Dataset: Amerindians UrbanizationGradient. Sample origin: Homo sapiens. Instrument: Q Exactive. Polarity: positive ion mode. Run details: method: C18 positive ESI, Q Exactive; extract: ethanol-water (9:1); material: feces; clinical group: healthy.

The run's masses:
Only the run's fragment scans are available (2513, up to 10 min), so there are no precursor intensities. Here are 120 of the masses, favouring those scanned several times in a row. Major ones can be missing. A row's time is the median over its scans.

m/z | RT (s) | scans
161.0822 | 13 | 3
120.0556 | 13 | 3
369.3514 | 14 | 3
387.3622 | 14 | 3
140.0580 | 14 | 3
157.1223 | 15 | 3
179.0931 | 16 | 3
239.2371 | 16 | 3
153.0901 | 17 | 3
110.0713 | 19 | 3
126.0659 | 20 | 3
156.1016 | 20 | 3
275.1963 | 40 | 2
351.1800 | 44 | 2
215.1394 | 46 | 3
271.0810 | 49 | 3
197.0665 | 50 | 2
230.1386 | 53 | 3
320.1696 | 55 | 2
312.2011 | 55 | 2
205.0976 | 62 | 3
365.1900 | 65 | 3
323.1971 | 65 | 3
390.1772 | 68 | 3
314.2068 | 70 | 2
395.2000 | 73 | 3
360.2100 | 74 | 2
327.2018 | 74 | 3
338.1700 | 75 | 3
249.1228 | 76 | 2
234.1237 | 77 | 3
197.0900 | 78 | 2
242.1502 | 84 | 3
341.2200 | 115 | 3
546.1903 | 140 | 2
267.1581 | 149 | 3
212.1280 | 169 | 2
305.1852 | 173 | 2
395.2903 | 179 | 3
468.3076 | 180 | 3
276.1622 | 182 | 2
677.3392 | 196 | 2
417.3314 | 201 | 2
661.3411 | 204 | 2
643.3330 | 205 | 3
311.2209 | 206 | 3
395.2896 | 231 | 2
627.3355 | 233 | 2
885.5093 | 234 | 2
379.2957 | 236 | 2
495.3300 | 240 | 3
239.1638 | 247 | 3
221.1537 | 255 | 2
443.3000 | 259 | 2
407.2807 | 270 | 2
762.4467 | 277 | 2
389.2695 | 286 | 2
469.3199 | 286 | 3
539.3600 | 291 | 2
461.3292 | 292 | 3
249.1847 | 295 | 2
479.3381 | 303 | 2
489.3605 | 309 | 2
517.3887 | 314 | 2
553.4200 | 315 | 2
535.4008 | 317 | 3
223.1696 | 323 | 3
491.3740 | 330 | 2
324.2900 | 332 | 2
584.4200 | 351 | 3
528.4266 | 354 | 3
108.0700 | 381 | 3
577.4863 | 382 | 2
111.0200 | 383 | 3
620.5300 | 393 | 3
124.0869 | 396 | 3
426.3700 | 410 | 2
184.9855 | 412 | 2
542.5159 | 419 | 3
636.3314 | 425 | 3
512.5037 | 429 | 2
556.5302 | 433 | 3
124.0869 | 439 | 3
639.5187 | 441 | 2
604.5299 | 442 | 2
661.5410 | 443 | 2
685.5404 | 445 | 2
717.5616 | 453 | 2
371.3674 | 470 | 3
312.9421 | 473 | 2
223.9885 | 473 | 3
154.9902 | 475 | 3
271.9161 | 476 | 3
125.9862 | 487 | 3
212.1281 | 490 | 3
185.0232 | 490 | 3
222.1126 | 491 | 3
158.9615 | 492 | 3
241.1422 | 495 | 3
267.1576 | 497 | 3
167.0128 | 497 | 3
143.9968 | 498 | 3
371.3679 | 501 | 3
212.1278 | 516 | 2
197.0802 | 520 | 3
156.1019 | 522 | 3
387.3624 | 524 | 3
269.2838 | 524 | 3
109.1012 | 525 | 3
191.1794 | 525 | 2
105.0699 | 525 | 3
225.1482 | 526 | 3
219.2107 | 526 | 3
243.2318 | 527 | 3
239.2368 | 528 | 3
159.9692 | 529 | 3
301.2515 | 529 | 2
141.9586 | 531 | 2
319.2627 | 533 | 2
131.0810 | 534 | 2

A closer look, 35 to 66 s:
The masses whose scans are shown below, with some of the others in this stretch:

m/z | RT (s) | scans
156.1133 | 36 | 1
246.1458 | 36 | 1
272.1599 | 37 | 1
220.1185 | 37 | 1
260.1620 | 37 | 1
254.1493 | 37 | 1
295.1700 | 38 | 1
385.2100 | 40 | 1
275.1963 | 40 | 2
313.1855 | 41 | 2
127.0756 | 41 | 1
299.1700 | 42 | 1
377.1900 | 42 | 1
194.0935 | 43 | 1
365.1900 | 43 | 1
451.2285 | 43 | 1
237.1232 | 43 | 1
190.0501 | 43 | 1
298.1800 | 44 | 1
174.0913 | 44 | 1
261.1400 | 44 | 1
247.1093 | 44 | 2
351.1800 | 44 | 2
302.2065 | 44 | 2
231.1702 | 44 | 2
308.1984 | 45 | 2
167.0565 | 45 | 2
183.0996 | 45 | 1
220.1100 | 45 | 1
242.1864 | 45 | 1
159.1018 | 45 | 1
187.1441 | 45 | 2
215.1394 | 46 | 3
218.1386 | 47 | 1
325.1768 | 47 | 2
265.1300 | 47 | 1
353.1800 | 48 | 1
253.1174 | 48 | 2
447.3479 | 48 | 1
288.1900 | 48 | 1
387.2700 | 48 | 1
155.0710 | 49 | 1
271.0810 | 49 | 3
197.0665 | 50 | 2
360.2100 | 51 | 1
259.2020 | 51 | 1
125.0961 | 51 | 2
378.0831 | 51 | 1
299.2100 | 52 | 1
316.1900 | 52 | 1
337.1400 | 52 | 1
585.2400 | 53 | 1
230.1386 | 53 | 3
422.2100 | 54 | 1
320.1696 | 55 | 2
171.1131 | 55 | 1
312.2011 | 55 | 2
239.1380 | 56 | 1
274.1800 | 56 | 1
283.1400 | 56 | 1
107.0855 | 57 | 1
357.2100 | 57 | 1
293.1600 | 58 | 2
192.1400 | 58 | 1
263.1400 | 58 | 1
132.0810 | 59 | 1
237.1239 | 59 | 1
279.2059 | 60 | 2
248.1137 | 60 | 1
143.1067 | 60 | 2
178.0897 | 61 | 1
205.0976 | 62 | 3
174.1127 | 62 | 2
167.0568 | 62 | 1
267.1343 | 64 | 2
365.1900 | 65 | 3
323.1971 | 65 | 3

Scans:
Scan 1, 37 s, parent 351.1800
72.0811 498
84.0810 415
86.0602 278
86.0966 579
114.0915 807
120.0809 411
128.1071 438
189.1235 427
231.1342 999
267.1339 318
Small ions: 120.0809 C8H10N+, 86.0966 C5H12N+, 86.0602 C4H8NO+, 84.0810 C5H10N+, 72.0811 C4H10N+. Possible markers: 120.0809 (phenylalanine immonium), 86.0966 (leucine or isoleucine immonium), 84.0810 (lysine or pipecolate immonium).

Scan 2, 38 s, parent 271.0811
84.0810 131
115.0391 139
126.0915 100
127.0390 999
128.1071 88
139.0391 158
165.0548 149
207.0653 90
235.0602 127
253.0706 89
Mass differences fit 2 H2O to 235.0602, C5H8O4 to 139.0391. Small ions: 115.0391 C5H7O3+, 84.0810 C5H10N+.

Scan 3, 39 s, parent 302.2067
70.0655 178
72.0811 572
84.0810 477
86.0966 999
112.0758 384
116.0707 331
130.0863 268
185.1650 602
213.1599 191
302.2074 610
Fragments: 185.1650 C10H21N2O+, 86.0966 C5H12N+, 72.0811 C4H10N+. Best ion formula, uncertain: C14H28N3O4+.
Candidates for C14H27N3O4 [M+H]+, with the chance of each: Leu-Val-Ala, CC(C)CC(N)C(=O)NC(C(=O)NC(C)C(=O)O)C(C)C: 8%; Leu-Ala-Val, CC(C)CC(N)C(=O)NC(C)C(=O)NC(C(=O)O)C(C)C: 8%; Ile-Val-Ala, CCC(C)C(N)C(=O)NC(C(=O)NC(C)C(=O)O)C(C)C: 6%; Val-Leu-Ala, CC(C)CC(NC(=O)C(N)C(C)C)C(=O)NC(C)C(=O)O: 6%; Val-Ile-Ala, CCC(C)C(NC(=O)C(N)C(C)C)C(=O)NC(C)C(=O)O: 6%; none of these: 66%

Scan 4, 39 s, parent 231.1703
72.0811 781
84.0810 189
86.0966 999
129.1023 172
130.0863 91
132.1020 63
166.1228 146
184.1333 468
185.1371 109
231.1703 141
[M+H]+ of C11H22N2O3; a weak lead is ValylIsoleucine, CCC(C)C(NC(=O)C(N)C(C)C)C(=O)O or something close to it. Likely class: Carboxylic acids and derivatives.

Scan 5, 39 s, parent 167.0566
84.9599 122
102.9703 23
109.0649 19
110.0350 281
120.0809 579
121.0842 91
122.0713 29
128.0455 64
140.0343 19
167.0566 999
Peaks explained: 128.0455 C4H6N3O2+, 110.0350 C4H4N3O+. Best ion formula, uncertain: C6H7N4O2+.

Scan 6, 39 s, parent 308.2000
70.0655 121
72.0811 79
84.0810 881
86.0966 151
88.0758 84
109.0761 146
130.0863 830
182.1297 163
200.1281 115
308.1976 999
Small ions: 88.0758 C4H10NO+, 86.0966 C5H12N+, 84.0810 C5H10N+, 72.0811 C4H10N+, 70.0655 C4H8N+. Possible markers: 86.0966 (leucine or isoleucine immonium), 84.0810 (lysine or pipecolate immonium).

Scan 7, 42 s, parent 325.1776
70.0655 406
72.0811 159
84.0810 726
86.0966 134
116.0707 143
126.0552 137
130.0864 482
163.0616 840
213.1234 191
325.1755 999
Best ion formula, uncertain: C16H25N2O5+. This scan alone may not settle the call.

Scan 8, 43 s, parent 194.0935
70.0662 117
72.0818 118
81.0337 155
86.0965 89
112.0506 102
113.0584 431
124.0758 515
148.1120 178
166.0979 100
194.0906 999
Mass differences fit CO to 166.0979. Small ions: 86.0965 C5H12N+, 72.0818 C4H10N+. Possible markers: 86.0965 (leucine or isoleucine immonium).

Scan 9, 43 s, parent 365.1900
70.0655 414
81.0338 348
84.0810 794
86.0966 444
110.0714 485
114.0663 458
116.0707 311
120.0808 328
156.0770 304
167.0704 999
C15H29N2O8+; most likely C15H28N2O8 as [M+H]+. No structure assigned. This scan alone may not settle the call.

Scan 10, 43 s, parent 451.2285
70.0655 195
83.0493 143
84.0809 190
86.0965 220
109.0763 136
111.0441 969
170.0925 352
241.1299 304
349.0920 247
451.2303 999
Small ions: 109.0763 C6H9N2+, 86.0965 C5H12N+, 84.0809 C5H10N+, 70.0655 C4H8N+. Possible markers: 86.0965 (leucine or isoleucine immonium), 84.0809 (lysine or pipecolate immonium), 70.0655 (proline immonium).

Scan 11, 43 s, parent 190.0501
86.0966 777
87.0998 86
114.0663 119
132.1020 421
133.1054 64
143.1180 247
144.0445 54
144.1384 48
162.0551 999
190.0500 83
Mass differences fit CO to 162.0551. Fragment formulas: 162.0551 C9H8NO2+, 144.0445 C9H6NO+. C10H8NO3+; most likely C10H7NO3 as [M+H]+. No structure assigned. Some main peaks are unassigned, so the spectrum may be mixed.

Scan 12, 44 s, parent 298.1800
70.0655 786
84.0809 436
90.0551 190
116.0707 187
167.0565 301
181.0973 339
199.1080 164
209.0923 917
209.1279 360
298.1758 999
Small ions: 116.0707 C5H10NO2+, 90.0551 C3H8NO2+, 84.0809 C5H10N+, 70.0655 C4H8N+. Possible markers: 84.0809 (lysine or pipecolate immonium), 70.0655 (proline immonium).

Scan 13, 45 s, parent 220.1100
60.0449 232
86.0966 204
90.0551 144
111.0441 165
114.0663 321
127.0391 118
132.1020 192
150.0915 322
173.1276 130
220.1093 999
Small ions: 90.0551 C3H8NO2+, 86.0966 C5H12N+, 60.0449 C2H6NO+. Possible markers: 86.0966 (leucine or isoleucine immonium).

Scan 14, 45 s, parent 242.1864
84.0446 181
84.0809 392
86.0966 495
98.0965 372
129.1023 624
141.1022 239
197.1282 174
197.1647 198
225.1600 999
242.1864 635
C12H24N3O2+; most likely C12H23N3O2 as [M+H]+. No structure assigned.

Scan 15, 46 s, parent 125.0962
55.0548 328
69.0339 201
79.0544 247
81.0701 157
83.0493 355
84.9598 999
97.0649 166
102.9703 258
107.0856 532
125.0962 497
Mass differences fit H2O to 107.0856, C3H6 to 83.0493, C2H6O to 79.0544, C4H8 to 69.0339. C8H13O+; most likely C8H12O as [M+H]+. No structure assigned.
Candidates for C8H12O [M+H]+, with the chance of each: 3,5-Dimethyl-2-cyclohexen-1-one, CC1=CC(=O)CC(C)C1: 4%; 3,4-dimethylcyclohex-2-en-1-one, CC1=CC(=O)CCC1C: 4%; 2,5-dimethylcyclohex-2-en-1-one, CC1=CCC(C)CC1=O: 4%; none of these: 88%

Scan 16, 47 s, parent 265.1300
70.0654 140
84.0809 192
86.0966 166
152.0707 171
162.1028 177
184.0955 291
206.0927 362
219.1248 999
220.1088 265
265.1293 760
Best ion formula, uncertain: C12H17N4O3+.

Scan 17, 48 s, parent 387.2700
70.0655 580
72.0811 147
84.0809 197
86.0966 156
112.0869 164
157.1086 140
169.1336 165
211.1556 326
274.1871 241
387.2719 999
C17H35N6O4+; most likely C17H34N6O4 as [M+H]+. No structure assigned. Likely class: Polypeptides.

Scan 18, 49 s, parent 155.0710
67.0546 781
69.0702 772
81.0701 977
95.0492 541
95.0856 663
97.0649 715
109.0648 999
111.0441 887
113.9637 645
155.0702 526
Mass differences fit CH2O2 to 109.0648, C2H4O2 to 95.0492, C2H2O3 to 81.0701, C3H2O3 to 69.0702. Small ions: 95.0856 C7H11+, 81.0701 C6H9+, 69.0702 C5H9+, 67.0546 C5H7+.

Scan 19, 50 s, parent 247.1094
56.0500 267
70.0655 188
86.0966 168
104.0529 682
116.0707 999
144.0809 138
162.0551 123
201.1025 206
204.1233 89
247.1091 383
Likely Methionylproline, CSCCC(N)C(=O)N1CCCC1C(=O)O or a close isomer (C10H18N2O3S, [M+H]+). Likely class: Carboxylic acids and derivatives.

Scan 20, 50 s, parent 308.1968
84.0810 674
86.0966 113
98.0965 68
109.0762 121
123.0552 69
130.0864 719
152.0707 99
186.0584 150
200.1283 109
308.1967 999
Best ion formula, uncertain: C16H26N3O3+.

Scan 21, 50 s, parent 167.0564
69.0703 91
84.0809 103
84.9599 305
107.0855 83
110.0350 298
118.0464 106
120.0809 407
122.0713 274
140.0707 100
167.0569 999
Best ion formula, uncertain: C6H7N4O2+.

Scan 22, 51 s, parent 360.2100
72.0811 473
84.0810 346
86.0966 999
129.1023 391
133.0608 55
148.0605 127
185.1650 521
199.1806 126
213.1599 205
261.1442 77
Small ions: 86.0966 C5H12N+, 84.0810 C5H10N+, 72.0811 C4H10N+. Possible markers: 86.0966 (leucine or isoleucine immonium), 84.0810 (lysine or pipecolate immonium).

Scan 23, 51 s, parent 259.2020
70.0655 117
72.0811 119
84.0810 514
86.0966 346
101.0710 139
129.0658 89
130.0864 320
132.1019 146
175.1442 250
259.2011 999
C13H27N2O3+; most likely C13H26N2O3 as [M+H]+. No structure assigned.

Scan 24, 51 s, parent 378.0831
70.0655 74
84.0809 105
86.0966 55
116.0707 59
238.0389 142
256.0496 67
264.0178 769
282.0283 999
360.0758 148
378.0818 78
Small ions: 116.0707 C5H10NO2+, 86.0966 C5H12N+, 84.0809 C5H10N+, 70.0655 C4H8N+. Ranked ion formulas (unconfirmed): C14H20NO9S+, score 0.12.

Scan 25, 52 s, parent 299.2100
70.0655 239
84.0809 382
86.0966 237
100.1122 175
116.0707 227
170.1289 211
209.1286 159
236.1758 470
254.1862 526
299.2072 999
Small ions: 100.1122 C6H14N+, 86.0966 C5H12N+, 84.0809 C5H10N+, 70.0655 C4H8N+. Possible markers: 86.0966 (leucine or isoleucine immonium), 84.0809 (lysine or pipecolate immonium), 70.0655 (proline immonium).

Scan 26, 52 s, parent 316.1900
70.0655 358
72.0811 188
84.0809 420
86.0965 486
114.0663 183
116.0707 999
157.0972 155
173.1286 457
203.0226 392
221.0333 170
Fragment formulas: 116.0707 C5H10NO2+, 86.0965 C5H12N+, 84.0809 C5H10N+, 72.0811 C4H10N+, 70.0655 C4H8N+. Best ion formula, uncertain: C19H26NO3+. Likely class: Carboxylic acids and derivatives.

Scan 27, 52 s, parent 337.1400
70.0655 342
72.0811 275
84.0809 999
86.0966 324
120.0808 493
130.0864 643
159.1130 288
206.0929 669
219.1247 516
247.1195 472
Best ion formula, uncertain: C16H21N2O6+. This spectrum alone may not be enough to confirm it.

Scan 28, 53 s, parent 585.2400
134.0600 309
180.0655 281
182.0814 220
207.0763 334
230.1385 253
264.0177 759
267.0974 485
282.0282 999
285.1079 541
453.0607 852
Unknown.

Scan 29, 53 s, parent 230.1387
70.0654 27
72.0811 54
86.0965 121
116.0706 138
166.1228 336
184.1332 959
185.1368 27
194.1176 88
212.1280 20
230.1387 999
Ion formula C11H20NO4+; adduct and structure open. Likely class: Carboxylic acids and derivatives.

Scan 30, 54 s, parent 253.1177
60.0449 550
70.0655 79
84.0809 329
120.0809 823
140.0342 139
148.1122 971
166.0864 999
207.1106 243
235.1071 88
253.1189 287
Assigned ions: 166.0864 C9H12NO2+, 148.1122 C10H14N+, 140.0342 C6H6NO3+, 120.0809 C8H10N+, 84.0809 C5H10N+, 60.0449 C2H6NO+. Likely Ser-phe, NC(CO)C(=O)NC(Cc1ccccc1)C(=O)O or a close isomer (C12H16N2O4, [M+H]+).

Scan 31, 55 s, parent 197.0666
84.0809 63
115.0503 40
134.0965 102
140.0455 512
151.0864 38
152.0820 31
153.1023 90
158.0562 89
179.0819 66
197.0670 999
Fragment formulas: 158.0562 C5H8N3O3+, 140.0455 C5H6N3O2+, 115.0503 C4H7N2O2+. [M+H]+ of C7H8N4O3; best candidate, uncertain: 1,7-dimethyluric acid, Cn1c(=O)[nH]c2[nH]c(=O)n(C)c2c1=O.
Candidates for C7H8N4O3 [M+H]+, with the chance of each: 1,7-dimethyluric acid, Cn1c(=O)[nH]c2[nH]c(=O)n(C)c2c1=O: 56%; 1,9-dimethyluric acid, Cn1c(=O)[nH]c2c([nH]c(=O)n2C)c1=O: 4%; 1,3-dimethyluric acid, Cn1c(=O)c2[nH]c(=O)[nH]c2n(C)c1=O: 3%; none of these: 37%

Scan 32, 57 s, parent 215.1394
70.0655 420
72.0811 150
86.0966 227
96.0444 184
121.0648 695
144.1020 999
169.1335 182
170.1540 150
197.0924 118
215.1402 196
Ion formula C10H19N2O3+; adduct and structure open.

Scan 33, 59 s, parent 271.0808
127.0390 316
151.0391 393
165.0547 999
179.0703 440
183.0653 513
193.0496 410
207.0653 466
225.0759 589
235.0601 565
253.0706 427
Fragment formulas: 235.0601 C12H11O5+, 225.0759 C11H13O5+, 207.0653 C11H11O4+, 183.0653 C9H11O4+, 179.0703 C10H11O3+, 165.0547 C9H9O3+. Best formula C12H14O7 as [M+H]+; not identified further.

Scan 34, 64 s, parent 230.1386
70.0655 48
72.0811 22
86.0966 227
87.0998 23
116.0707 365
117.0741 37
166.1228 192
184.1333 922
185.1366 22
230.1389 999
Assigned product ions: 184.1333 C10H18NO2+, 166.1228 C10H16NO+, 116.0707 C5H10NO2+, 86.0966 C5H12N+, 70.0655 C4H8N+. C11H20NO4+; most likely C11H19NO4 as [M+H]+. No structure assigned.
Candidates for C11H19NO4 [M+H]+, with the chance of each: 1-(5-carboxypentyl)pyrrolidine-2-carboxylic acid, O=C(O)CCCCCN1CCCC1C(=O)O: 48%; CC(C)CC(C(=O)O)N1CCCC1C(=O)O: 4%; none of these: 48%

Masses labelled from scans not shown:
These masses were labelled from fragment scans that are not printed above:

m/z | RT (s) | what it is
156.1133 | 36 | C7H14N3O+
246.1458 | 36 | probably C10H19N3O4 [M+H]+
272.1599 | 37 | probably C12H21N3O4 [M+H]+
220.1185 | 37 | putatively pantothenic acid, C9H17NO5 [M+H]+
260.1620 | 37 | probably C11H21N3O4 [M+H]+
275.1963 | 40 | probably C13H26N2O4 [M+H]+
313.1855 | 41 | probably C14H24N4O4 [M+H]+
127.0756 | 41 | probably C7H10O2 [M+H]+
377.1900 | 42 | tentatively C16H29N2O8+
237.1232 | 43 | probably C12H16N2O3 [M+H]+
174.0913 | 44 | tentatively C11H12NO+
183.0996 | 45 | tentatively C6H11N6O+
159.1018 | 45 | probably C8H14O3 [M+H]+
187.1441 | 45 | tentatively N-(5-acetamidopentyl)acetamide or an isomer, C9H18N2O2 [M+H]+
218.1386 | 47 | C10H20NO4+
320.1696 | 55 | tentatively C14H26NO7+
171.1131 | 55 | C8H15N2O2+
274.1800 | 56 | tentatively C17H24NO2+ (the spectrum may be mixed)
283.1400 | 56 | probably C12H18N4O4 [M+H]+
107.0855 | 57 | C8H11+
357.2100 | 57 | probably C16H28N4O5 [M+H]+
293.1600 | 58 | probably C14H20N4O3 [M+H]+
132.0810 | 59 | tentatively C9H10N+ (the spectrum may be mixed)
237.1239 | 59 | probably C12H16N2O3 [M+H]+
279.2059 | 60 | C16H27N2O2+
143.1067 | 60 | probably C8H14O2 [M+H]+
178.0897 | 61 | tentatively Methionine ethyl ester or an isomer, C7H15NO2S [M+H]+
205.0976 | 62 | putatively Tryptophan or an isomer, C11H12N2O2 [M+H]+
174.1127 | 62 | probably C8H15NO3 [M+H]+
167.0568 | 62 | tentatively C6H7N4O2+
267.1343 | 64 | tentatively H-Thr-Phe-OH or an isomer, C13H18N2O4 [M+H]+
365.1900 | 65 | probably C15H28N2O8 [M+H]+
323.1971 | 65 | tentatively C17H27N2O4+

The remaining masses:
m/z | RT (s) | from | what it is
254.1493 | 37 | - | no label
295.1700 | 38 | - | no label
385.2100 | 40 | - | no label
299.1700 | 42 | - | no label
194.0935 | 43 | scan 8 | no label
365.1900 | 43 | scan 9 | probably C15H28N2O8 [M+H]+
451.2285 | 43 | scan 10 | no label
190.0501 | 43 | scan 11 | probably C10H7NO3 [M+H]+ (the spectrum may be mixed)
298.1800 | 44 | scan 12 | no label
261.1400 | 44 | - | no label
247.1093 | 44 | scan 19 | likely Methionylproline or an isomer, C10H18N2O3S [M+H]+
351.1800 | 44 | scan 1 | no label
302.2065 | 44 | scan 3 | tentatively C14H28N3O4+
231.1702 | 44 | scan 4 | tentatively ValylIsoleucine or an isomer, C11H22N2O3 [M+H]+
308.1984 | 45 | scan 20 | tentatively C16H26N3O3+
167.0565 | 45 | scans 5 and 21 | tentatively C6H7N4O2+
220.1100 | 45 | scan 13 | no label
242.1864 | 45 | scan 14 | probably C12H23N3O2 [M+H]+
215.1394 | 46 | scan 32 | C10H19N2O3+
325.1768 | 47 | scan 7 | tentatively C16H25N2O5+
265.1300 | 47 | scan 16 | tentatively C12H17N4O3+
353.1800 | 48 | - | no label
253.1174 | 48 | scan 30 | likely Ser-phe or an isomer, C12H16N2O4 [M+H]+
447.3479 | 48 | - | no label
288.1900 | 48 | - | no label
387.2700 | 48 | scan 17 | probably C17H34N6O4 [M+H]+
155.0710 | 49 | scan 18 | no label
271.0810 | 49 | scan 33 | probably C12H14O7 [M+H]+
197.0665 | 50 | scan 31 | tentatively 1,7-dimethyluric acid, C7H8N4O3 [M+H]+
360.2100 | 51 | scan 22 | no label
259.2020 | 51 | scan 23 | probably C13H26N2O3 [M+H]+
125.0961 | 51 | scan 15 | probably C8H12O [M+H]+
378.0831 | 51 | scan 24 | no label
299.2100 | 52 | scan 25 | no label
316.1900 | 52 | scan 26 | tentatively C19H26NO3+
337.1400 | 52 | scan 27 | tentatively C16H21N2O6+
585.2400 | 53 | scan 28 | no label
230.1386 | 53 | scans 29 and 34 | probably C11H19NO4 [M+H]+
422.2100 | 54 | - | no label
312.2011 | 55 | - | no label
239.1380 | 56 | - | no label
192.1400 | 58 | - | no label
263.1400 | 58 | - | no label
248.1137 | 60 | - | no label